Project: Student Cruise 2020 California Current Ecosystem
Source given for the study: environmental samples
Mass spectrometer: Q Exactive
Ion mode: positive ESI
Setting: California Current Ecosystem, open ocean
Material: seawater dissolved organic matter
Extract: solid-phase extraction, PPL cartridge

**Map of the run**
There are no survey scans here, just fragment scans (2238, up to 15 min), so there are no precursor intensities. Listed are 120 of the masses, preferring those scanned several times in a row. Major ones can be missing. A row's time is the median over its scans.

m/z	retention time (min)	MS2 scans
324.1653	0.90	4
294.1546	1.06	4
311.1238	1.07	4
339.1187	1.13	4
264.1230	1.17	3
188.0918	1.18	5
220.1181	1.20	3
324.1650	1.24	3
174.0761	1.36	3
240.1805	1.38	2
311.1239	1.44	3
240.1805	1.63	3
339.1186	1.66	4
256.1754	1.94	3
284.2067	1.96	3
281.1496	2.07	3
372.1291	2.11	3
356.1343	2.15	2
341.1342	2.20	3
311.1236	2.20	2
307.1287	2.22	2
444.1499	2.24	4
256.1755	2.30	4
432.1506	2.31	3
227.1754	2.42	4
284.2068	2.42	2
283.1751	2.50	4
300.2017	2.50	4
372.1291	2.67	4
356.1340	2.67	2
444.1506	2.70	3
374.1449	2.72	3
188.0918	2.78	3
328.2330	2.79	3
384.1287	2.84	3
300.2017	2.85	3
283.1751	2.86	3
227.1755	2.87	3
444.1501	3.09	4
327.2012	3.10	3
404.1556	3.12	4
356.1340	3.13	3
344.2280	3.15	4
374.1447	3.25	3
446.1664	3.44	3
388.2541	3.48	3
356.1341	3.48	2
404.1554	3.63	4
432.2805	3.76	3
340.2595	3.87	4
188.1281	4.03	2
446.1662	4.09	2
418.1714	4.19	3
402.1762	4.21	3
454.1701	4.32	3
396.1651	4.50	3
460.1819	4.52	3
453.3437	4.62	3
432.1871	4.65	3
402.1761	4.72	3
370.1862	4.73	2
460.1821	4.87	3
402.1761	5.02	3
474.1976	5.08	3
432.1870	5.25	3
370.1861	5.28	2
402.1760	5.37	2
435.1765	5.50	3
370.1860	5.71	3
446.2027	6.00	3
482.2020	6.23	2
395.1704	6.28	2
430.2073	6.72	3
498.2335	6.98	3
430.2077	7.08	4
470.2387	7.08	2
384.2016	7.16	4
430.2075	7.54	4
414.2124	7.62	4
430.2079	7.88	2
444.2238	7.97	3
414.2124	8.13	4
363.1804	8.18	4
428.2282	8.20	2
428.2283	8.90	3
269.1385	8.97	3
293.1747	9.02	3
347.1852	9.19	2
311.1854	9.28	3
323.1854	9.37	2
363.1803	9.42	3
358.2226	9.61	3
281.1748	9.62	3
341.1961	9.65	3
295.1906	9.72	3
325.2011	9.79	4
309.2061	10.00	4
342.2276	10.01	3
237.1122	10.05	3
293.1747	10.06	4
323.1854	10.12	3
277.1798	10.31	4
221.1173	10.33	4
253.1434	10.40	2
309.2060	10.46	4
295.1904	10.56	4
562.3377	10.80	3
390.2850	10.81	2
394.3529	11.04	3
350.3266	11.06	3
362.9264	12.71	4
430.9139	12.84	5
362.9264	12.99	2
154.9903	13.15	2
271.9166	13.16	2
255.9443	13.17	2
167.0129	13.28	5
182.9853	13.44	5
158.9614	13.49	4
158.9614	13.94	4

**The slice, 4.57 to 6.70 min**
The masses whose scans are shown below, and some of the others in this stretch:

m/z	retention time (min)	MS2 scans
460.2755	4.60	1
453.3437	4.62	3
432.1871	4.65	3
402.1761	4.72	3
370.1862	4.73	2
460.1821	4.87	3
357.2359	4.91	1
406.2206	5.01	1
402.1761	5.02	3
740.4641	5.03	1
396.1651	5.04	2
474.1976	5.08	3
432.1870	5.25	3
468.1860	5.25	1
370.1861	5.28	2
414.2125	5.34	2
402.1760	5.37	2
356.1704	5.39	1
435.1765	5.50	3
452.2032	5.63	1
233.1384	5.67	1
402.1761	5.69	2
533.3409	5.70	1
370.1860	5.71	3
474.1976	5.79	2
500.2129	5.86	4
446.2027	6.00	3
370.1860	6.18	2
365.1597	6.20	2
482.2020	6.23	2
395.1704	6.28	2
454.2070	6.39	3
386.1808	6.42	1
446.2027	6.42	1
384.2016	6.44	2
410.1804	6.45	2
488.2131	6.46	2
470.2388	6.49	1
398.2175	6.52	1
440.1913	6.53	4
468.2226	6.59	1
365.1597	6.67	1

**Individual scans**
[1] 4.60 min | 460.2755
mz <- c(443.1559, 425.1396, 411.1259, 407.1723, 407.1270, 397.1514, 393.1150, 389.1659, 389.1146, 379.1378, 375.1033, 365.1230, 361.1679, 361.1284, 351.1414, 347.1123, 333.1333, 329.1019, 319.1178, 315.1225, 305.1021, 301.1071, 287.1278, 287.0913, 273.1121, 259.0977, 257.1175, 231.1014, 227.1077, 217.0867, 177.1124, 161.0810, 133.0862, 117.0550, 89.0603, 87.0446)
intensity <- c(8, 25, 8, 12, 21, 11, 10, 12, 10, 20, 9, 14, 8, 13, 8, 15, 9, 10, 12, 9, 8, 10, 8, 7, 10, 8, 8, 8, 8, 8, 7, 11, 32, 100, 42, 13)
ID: Likely formula C19H38O11 ([M+NH4]+, ion C19H42NO11+). Class: Carboxylic acids and derivatives.
Peak assignments: m/z 87.0446 C4H7O2+; m/z 89.0603 C4H9O2+; m/z 117.0550 C5H9O3+; m/z 133.0862 C6H13O3+; m/z 161.0810 C7H13O4+; m/z 177.1124 C8H17O4+; m/z 217.0867 C13H13O3+; m/z 227.1077 C15H15O2+
Possible structures for C19H38O11 [M+NH4]+ (probability): 0.22 COC(=O)COCCOCCOCCOCCOCCOCCOCCOCCO; 0.07 O=C(O)CCOCCOCCOCCOCCOCCOCCOCCOCCO; 0.71 other

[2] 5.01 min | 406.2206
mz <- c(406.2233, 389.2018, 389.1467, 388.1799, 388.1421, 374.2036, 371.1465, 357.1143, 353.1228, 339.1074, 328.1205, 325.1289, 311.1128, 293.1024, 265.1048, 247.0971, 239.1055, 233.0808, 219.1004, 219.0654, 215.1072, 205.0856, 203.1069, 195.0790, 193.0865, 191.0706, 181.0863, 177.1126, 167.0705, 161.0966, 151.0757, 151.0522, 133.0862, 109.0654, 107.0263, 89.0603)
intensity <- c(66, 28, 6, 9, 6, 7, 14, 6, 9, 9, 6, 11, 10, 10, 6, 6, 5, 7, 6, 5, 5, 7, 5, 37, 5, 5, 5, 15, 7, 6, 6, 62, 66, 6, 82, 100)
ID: Likely formula C16H33ClO8 ([M+NH4]+, ion C16H37ClNO8+). Class: Organooxygen compounds.
Peak assignments: m/z 89.0603 C4H9O2+; m/z 107.0263 C4H8ClO+; m/z 109.0654 C7H9O+; m/z 133.0862 C6H13O3+; m/z 151.0522 C6H12ClO2+; m/z 151.0757 C9H11O2+; m/z 161.0966 C11H13O+; m/z 167.0705 C9H11O3+; m/z 177.1126 C8H17O4+; m/z 181.0863 C10H13O3+; m/z 193.0865 C11H13O3+; m/z 195.0790 C8H16ClO3+; m/z 203.1069 C13H15O2+; m/z 406.2233 C16H37ClNO8+ (precursor)
Possible structures for C16H33ClO8 [M+NH4]+ (probability): 0.47 OCCOCCOCCOCCOCCOCCOCCOCCCl; 0.53 other

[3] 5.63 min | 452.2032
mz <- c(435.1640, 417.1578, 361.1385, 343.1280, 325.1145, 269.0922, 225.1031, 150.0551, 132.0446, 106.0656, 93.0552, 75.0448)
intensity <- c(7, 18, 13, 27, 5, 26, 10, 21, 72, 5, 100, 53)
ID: Likely formula C21H26N2O8 ([M+NH4]+, ion C21H30N3O8+). Class: Benzene and substituted derivatives.
Peak assignments: m/z 75.0448 C3H7O2+; m/z 93.0552 C3H9O3+; m/z 106.0656 C7H8N+; m/z 132.0446 C8H6NO+; m/z 150.0551 C8H8NO2+; m/z 225.1031 C14H13N2O+; m/z 343.1280 C15H21NO8+•
Possible structures for C21H26N2O8 [M+NH4]+ (probability): 0.21 O=C(Nc1ccc(Cc2ccc(NC(=O)OCC(O)CO)cc2)cc1)OCC(O)CO (in silico); 0.06 O=C(Nc1ccc(Cc2ccc(NC(=O)OC(CO)CO)cc2)cc1)OC(CO)CO; 0.73 other

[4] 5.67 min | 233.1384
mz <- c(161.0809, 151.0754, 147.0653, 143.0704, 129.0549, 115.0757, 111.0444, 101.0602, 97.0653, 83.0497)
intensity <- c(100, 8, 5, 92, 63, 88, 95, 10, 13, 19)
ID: Likely formula C11H20O5 ([M+H]+, ion C11H21O5+).
Peak assignments: m/z 83.0497 C5H7O+; m/z 97.0653 C6H9O+; m/z 101.0602 C5H9O2+; m/z 111.0444 C6H7O2+; m/z 115.0757 C6H11O2+; m/z 129.0549 C6H9O3+; m/z 143.0704 C7H11O3+ (C4H10O2 lost); m/z 147.0653 C6H11O4+ (C5H10O lost); m/z 151.0754 C9H11O2+; m/z 161.0809 C7H13O4+ (C4H8O lost)
Possible structures for C11H20O5 [M+H]+ (probability): 0.26 6-O-(4-hydroxybutyl) 1-O-methyl hexanedioate, COC(=O)CCCCC(=O)OCCCCO; 0.16 7-(4-hydroxybutoxy)-7-oxoheptanoic acid, O=C(O)CCCCCC(=O)OCCCCO; 0.03 neopentyl glycol adipate, CC(C)(CO)COC(=O)CCCCC(=O)O; 0.55 other

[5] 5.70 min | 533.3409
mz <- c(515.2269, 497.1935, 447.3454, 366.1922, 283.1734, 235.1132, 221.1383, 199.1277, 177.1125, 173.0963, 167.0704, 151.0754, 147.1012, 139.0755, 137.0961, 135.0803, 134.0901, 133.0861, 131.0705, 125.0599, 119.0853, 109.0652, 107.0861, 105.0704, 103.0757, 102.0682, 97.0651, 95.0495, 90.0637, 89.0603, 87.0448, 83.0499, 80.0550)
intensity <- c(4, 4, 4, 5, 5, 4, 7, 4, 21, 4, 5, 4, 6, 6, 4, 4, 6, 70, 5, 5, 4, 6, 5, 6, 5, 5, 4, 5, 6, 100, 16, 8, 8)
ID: By mass alone: 133.0861 C6H13O3+, 131.0705 C6H11O3+, 109.0652 C7H9O+, 107.0861 C8H11+, 105.0704 C8H9+, 95.0495 C6H7O+, 89.0603 C4H9O2+, 87.0448 C4H7O2+, 83.0499 C5H7O+.

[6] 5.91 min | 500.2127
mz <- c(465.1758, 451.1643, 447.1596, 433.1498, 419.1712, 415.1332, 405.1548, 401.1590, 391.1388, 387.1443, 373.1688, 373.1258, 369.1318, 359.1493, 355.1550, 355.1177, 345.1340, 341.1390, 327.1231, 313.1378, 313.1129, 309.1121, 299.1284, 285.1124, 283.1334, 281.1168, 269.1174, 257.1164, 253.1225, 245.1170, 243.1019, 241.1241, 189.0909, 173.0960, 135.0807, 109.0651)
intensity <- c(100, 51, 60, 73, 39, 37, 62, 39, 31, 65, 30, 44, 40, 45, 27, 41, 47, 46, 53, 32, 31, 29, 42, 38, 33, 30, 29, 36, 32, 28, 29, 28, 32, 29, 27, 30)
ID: Ion formula C23H34NO11+; adduct and structure open.
Peak assignments: m/z 109.0651 C7H9O+; m/z 135.0807 C9H11O+; m/z 173.0960 C12H13O+; m/z 189.0909 C12H13O2+; m/z 241.1241 C16H17O2+; m/z 243.1019 C15H15O3+; m/z 253.1225 C17H17O2+; m/z 269.1174 C17H17O3+; m/z 341.1390 C20H21O5+; m/z 355.1550 C21H23O5+; m/z 359.1493 C20H23O6+; m/z 387.1443 C21H23O7+; m/z 405.1548 C21H25O8+; m/z 419.1712 C22H27O8+; m/z 433.1498 C22H25O9+; m/z 465.1758 C23H29O10+ (H2O + NH3 lost)

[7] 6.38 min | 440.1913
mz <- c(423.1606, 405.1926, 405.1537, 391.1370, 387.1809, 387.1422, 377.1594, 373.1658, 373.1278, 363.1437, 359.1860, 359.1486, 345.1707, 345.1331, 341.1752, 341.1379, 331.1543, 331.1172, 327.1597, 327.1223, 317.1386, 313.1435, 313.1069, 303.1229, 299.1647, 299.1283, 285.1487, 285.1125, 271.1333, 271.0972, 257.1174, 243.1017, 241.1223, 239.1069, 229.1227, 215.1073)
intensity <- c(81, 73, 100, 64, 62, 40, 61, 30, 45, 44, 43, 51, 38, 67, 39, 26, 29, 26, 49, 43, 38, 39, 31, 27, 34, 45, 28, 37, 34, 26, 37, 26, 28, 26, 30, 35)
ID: Likely formula C21H26O9 ([M+NH4]+, ion C21H30NO9+).

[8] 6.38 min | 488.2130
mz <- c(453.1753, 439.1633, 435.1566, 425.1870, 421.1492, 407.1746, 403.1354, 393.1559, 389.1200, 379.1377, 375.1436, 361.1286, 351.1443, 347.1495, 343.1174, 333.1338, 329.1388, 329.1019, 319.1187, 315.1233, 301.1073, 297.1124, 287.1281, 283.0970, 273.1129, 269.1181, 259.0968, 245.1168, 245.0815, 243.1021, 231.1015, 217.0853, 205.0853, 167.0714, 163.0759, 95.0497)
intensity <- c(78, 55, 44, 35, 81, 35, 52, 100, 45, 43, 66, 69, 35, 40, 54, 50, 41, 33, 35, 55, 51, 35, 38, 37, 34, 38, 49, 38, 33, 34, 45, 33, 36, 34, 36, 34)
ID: Likely formula C22H30O11 ([M+NH4]+, ion C22H34NO11+).

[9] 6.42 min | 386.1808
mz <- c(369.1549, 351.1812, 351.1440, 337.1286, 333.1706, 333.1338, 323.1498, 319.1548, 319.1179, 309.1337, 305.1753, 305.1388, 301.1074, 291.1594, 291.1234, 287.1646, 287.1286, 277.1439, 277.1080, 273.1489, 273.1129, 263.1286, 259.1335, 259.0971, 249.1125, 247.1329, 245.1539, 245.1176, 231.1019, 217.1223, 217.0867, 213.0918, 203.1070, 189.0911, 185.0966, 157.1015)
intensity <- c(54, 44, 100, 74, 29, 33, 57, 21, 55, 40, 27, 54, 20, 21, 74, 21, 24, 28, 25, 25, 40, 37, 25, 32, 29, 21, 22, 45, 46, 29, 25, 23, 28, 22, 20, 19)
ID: Likely formula C18H24O8 ([M+NH4]+, ion C18H28NO8+).
Peak assignments: m/z 157.1015 C12H13+; m/z 185.0966 C13H13O+; m/z 189.0911 C12H13O2+; m/z 203.1070 C13H15O2+; m/z 217.1223 C14H17O2+; m/z 245.1176 C15H17O3+; m/z 245.1539 C16H21O2+; m/z 247.1329 C15H19O3+; m/z 249.1125 C14H17O4+; m/z 259.0971 C15H15O4+; m/z 259.1335 C16H19O3+; m/z 263.1286 C15H19O4+; m/z 273.1129 C16H17O4+; m/z 273.1489 C17H21O3+; m/z 277.1080 C15H17O5+; m/z 277.1439 C16H21O4+; m/z 287.1286 C17H19O4+; m/z 291.1234 C16H19O5+; m/z 291.1594 C17H23O4+ (CH5NO4 lost); m/z 301.1074 C17H17O5+; m/z 305.1388 C17H21O5+; m/z 309.1337 C16H21O6+ (C2H7NO2 lost); m/z 319.1179 C17H19O6+; m/z 323.1498 C17H23O6+ (CH5NO2 lost); m/z 333.1338 C18H21O6+ (2 H2O + NH3 lost); m/z 337.1286 C17H21O7+; m/z 369.1549 C18H25O8+ (NH3 lost)

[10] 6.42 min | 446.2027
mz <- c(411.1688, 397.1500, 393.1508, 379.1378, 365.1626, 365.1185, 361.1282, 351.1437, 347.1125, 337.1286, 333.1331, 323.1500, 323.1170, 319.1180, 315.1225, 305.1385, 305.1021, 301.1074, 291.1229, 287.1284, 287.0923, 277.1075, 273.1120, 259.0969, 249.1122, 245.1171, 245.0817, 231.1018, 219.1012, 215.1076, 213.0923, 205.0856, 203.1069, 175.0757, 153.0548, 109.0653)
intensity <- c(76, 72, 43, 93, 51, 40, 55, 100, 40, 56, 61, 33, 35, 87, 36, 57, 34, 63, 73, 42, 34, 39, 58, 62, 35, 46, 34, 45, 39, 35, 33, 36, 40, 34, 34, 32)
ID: Likely formula C20H28O10 ([M+NH4]+, ion C20H32NO10+).

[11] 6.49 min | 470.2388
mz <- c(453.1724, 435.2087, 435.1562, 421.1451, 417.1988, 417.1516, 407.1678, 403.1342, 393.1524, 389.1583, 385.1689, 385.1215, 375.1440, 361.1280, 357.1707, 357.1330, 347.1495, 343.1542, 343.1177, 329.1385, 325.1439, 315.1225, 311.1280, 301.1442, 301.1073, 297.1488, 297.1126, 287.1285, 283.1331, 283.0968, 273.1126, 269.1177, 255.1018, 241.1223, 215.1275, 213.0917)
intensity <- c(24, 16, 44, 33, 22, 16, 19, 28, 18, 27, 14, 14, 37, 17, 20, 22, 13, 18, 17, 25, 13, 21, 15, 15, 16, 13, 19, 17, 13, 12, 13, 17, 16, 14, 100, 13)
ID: Ion formula C23H36NO9+; adduct and structure open. A better scan would help confirm this. Some main peaks are unassigned, so the spectrum may be mixed.

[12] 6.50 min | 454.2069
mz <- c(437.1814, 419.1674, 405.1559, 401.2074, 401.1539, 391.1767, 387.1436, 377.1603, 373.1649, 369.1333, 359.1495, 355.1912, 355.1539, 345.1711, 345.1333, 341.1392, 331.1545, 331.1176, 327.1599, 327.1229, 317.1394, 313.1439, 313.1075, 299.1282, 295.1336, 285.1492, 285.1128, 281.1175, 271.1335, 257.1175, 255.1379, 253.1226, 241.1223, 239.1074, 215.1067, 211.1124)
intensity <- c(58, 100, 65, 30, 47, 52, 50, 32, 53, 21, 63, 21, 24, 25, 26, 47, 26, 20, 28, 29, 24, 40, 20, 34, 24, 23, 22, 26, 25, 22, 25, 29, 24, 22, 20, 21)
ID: Likely formula C22H28O9 ([M+NH4]+, ion C22H32NO9+).
Peak assignments: m/z 211.1124 C15H15O+; m/z 215.1067 C14H15O2+; m/z 239.1074 C16H15O2+; m/z 241.1223 C16H17O2+; m/z 257.1175 C16H17O3+; m/z 271.1335 C17H19O3+; m/z 285.1492 C18H21O3+; m/z 295.1336 C19H19O3+; m/z 313.1439 C19H21O4+; m/z 317.1394 C18H21O5+; m/z 327.1229 C19H19O5+; m/z 327.1599 C20H23O4+; m/z 331.1545 C19H23O5+; m/z 341.1392 C20H21O5+; m/z 345.1711 C20H25O5+; m/z 359.1495 C20H23O6+; m/z 373.1649 C21H25O6+; m/z 377.1603 C20H25O7+ (C2H7NO2 lost); m/z 391.1767 C21H27O7+ (CH5NO2 lost); m/z 405.1559 C21H25O8+; m/z 437.1814 C22H29O9+ (NH3 lost)

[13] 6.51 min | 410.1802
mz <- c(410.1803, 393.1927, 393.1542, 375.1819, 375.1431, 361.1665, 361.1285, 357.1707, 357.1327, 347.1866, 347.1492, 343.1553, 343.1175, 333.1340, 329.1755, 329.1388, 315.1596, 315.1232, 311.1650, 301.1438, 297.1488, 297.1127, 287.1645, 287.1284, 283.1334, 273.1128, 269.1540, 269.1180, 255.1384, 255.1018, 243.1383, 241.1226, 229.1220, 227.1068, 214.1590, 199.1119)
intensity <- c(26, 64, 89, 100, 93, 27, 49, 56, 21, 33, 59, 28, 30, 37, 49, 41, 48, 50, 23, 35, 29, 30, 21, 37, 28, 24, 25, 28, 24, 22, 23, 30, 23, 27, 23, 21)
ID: Ion formula C20H28NO8+; adduct and structure open.
Peak assignments: m/z 199.1119 C14H15O+; m/z 214.1590 C15H20N+; m/z 227.1068 C15H15O2+; m/z 241.1226 C16H17O2+; m/z 243.1383 C16H19O2+; m/z 255.1384 C17H19O2+; m/z 269.1180 C17H17O3+; m/z 269.1540 C18H21O2+; m/z 273.1128 C16H17O4+; m/z 283.1334 C18H19O3+; m/z 287.1284 C17H19O4+; m/z 287.1645 C18H23O3+; m/z 297.1127 C18H17O4+; m/z 297.1488 C19H21O3+; m/z 301.1438 C18H21O4+; m/z 315.1232 C18H19O5+; m/z 315.1596 C19H23O4+ (CH5NO4 lost); m/z 329.1388 C19H21O5+; m/z 333.1340 C18H21O6+ (C2H7NO2 lost); m/z 347.1492 C19H23O6+ (CH5NO2 lost); m/z 361.1285 C19H21O7+; m/z 410.1803 C20H28NO8+ (precursor)

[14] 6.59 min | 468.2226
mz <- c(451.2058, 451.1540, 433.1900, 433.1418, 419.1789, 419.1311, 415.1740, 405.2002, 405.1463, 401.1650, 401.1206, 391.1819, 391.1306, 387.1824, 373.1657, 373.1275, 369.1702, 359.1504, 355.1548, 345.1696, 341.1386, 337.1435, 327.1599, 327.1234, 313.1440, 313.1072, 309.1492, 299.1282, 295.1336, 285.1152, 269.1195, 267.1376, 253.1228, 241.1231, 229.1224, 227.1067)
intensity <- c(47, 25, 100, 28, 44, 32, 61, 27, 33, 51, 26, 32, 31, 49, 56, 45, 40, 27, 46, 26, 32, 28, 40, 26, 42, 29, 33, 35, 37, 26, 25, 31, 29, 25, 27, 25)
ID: Ion formula C23H34NO9+; adduct and structure open.

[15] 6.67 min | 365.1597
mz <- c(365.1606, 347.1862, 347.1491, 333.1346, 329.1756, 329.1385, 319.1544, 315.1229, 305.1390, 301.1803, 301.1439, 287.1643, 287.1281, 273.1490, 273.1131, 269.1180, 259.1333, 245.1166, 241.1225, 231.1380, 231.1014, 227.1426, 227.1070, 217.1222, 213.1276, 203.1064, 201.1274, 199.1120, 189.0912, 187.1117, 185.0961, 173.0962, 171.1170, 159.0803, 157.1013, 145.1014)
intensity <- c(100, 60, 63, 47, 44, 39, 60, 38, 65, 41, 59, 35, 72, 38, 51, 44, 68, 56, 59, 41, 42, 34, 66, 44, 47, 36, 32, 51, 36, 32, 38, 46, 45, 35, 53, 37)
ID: Ion formula C19H25O7+; adduct and structure open.
Peak assignments: m/z 145.1014 C11H13+; m/z 157.1013 C12H13+; m/z 159.0803 C11H11O+; m/z 171.1170 C13H15+; m/z 173.0962 C12H13O+; m/z 185.0961 C13H13O+; m/z 187.1117 C13H15O+; m/z 189.0912 C12H13O2+; m/z 199.1120 C14H15O+; m/z 201.1274 C14H17O+; m/z 213.1276 C15H17O+; m/z 217.1222 C14H17O2+; m/z 227.1070 C15H15O2+; m/z 231.1380 C15H19O2+; m/z 241.1225 C16H17O2+; m/z 259.1333 C16H19O3+; m/z 269.1180 C17H17O3+; m/z 273.1131 C16H17O4+ (C3H8O3 lost); m/z 273.1490 C17H21O3+ (C2H4O4 lost); m/z 287.1281 C17H19O4+ (C2H6O3 lost); m/z 287.1643 C18H23O3+ (CH2O4 lost); m/z 301.1439 C18H21O4+ (CH2O2 + H2O lost); m/z 305.1390 C17H21O5+ (C2H4O2 lost); m/z 315.1229 C18H19O5+; m/z 319.1544 C18H23O5+ (CH2O2 lost); m/z 329.1385 C19H21O5+ (2 H2O lost); m/z 333.1346 C18H21O6+ (CH4O lost); m/z 347.1491 C19H23O6+ (H2O lost); m/z 365.1606 C19H25O7+ (precursor)

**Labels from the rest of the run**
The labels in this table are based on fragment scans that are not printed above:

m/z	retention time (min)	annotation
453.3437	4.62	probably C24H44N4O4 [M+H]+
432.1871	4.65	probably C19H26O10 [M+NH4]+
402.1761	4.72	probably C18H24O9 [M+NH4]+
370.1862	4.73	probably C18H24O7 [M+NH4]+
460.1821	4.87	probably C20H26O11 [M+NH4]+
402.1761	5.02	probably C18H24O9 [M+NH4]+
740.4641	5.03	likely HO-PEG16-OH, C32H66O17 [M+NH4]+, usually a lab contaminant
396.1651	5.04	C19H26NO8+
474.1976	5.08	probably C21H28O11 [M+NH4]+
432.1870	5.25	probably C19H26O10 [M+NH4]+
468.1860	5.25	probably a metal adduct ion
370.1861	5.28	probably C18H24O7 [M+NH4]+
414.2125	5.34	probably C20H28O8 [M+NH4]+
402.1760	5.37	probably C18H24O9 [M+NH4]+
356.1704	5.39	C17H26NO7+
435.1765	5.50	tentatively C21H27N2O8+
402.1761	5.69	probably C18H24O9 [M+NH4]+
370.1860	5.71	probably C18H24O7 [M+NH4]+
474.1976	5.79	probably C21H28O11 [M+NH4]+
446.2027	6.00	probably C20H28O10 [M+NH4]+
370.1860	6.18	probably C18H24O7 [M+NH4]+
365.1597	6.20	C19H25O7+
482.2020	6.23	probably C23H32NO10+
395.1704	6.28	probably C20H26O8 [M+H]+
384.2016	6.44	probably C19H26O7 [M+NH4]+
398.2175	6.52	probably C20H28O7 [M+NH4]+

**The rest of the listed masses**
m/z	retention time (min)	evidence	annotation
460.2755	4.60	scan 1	probably C19H38O11 [M+NH4]+, in a PEG-type series, so probably a contaminant
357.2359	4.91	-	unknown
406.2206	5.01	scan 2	probably C16H33ClO8 [M+NH4]+
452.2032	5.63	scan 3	probably C21H26N2O8 [M+NH4]+
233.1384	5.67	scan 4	probably C11H20O5 [M+H]+
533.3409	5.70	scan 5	unknown
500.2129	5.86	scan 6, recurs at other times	C23H34NO11+ (perhaps background, or a peak's tail)
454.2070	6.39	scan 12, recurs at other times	probably C22H28O9 [M+NH4]+ (perhaps background, or a peak's tail)
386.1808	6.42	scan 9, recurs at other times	probably C18H24O8 [M+NH4]+ (perhaps background, or a peak's tail)
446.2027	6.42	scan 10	probably C20H28O10 [M+NH4]+
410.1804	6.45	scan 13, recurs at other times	C20H28NO8+ (perhaps background, or a peak's tail)
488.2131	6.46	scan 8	probably C22H30O11 [M+NH4]+
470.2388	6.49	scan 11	probably C23H36NO9+ (the spectrum may be mixed)
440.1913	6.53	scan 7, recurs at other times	probably C21H26O9 [M+NH4]+ (perhaps background, or a peak's tail)
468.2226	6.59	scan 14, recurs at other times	probably C23H34NO9+ (perhaps background, or a peak's tail)
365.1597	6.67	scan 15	C19H25O7+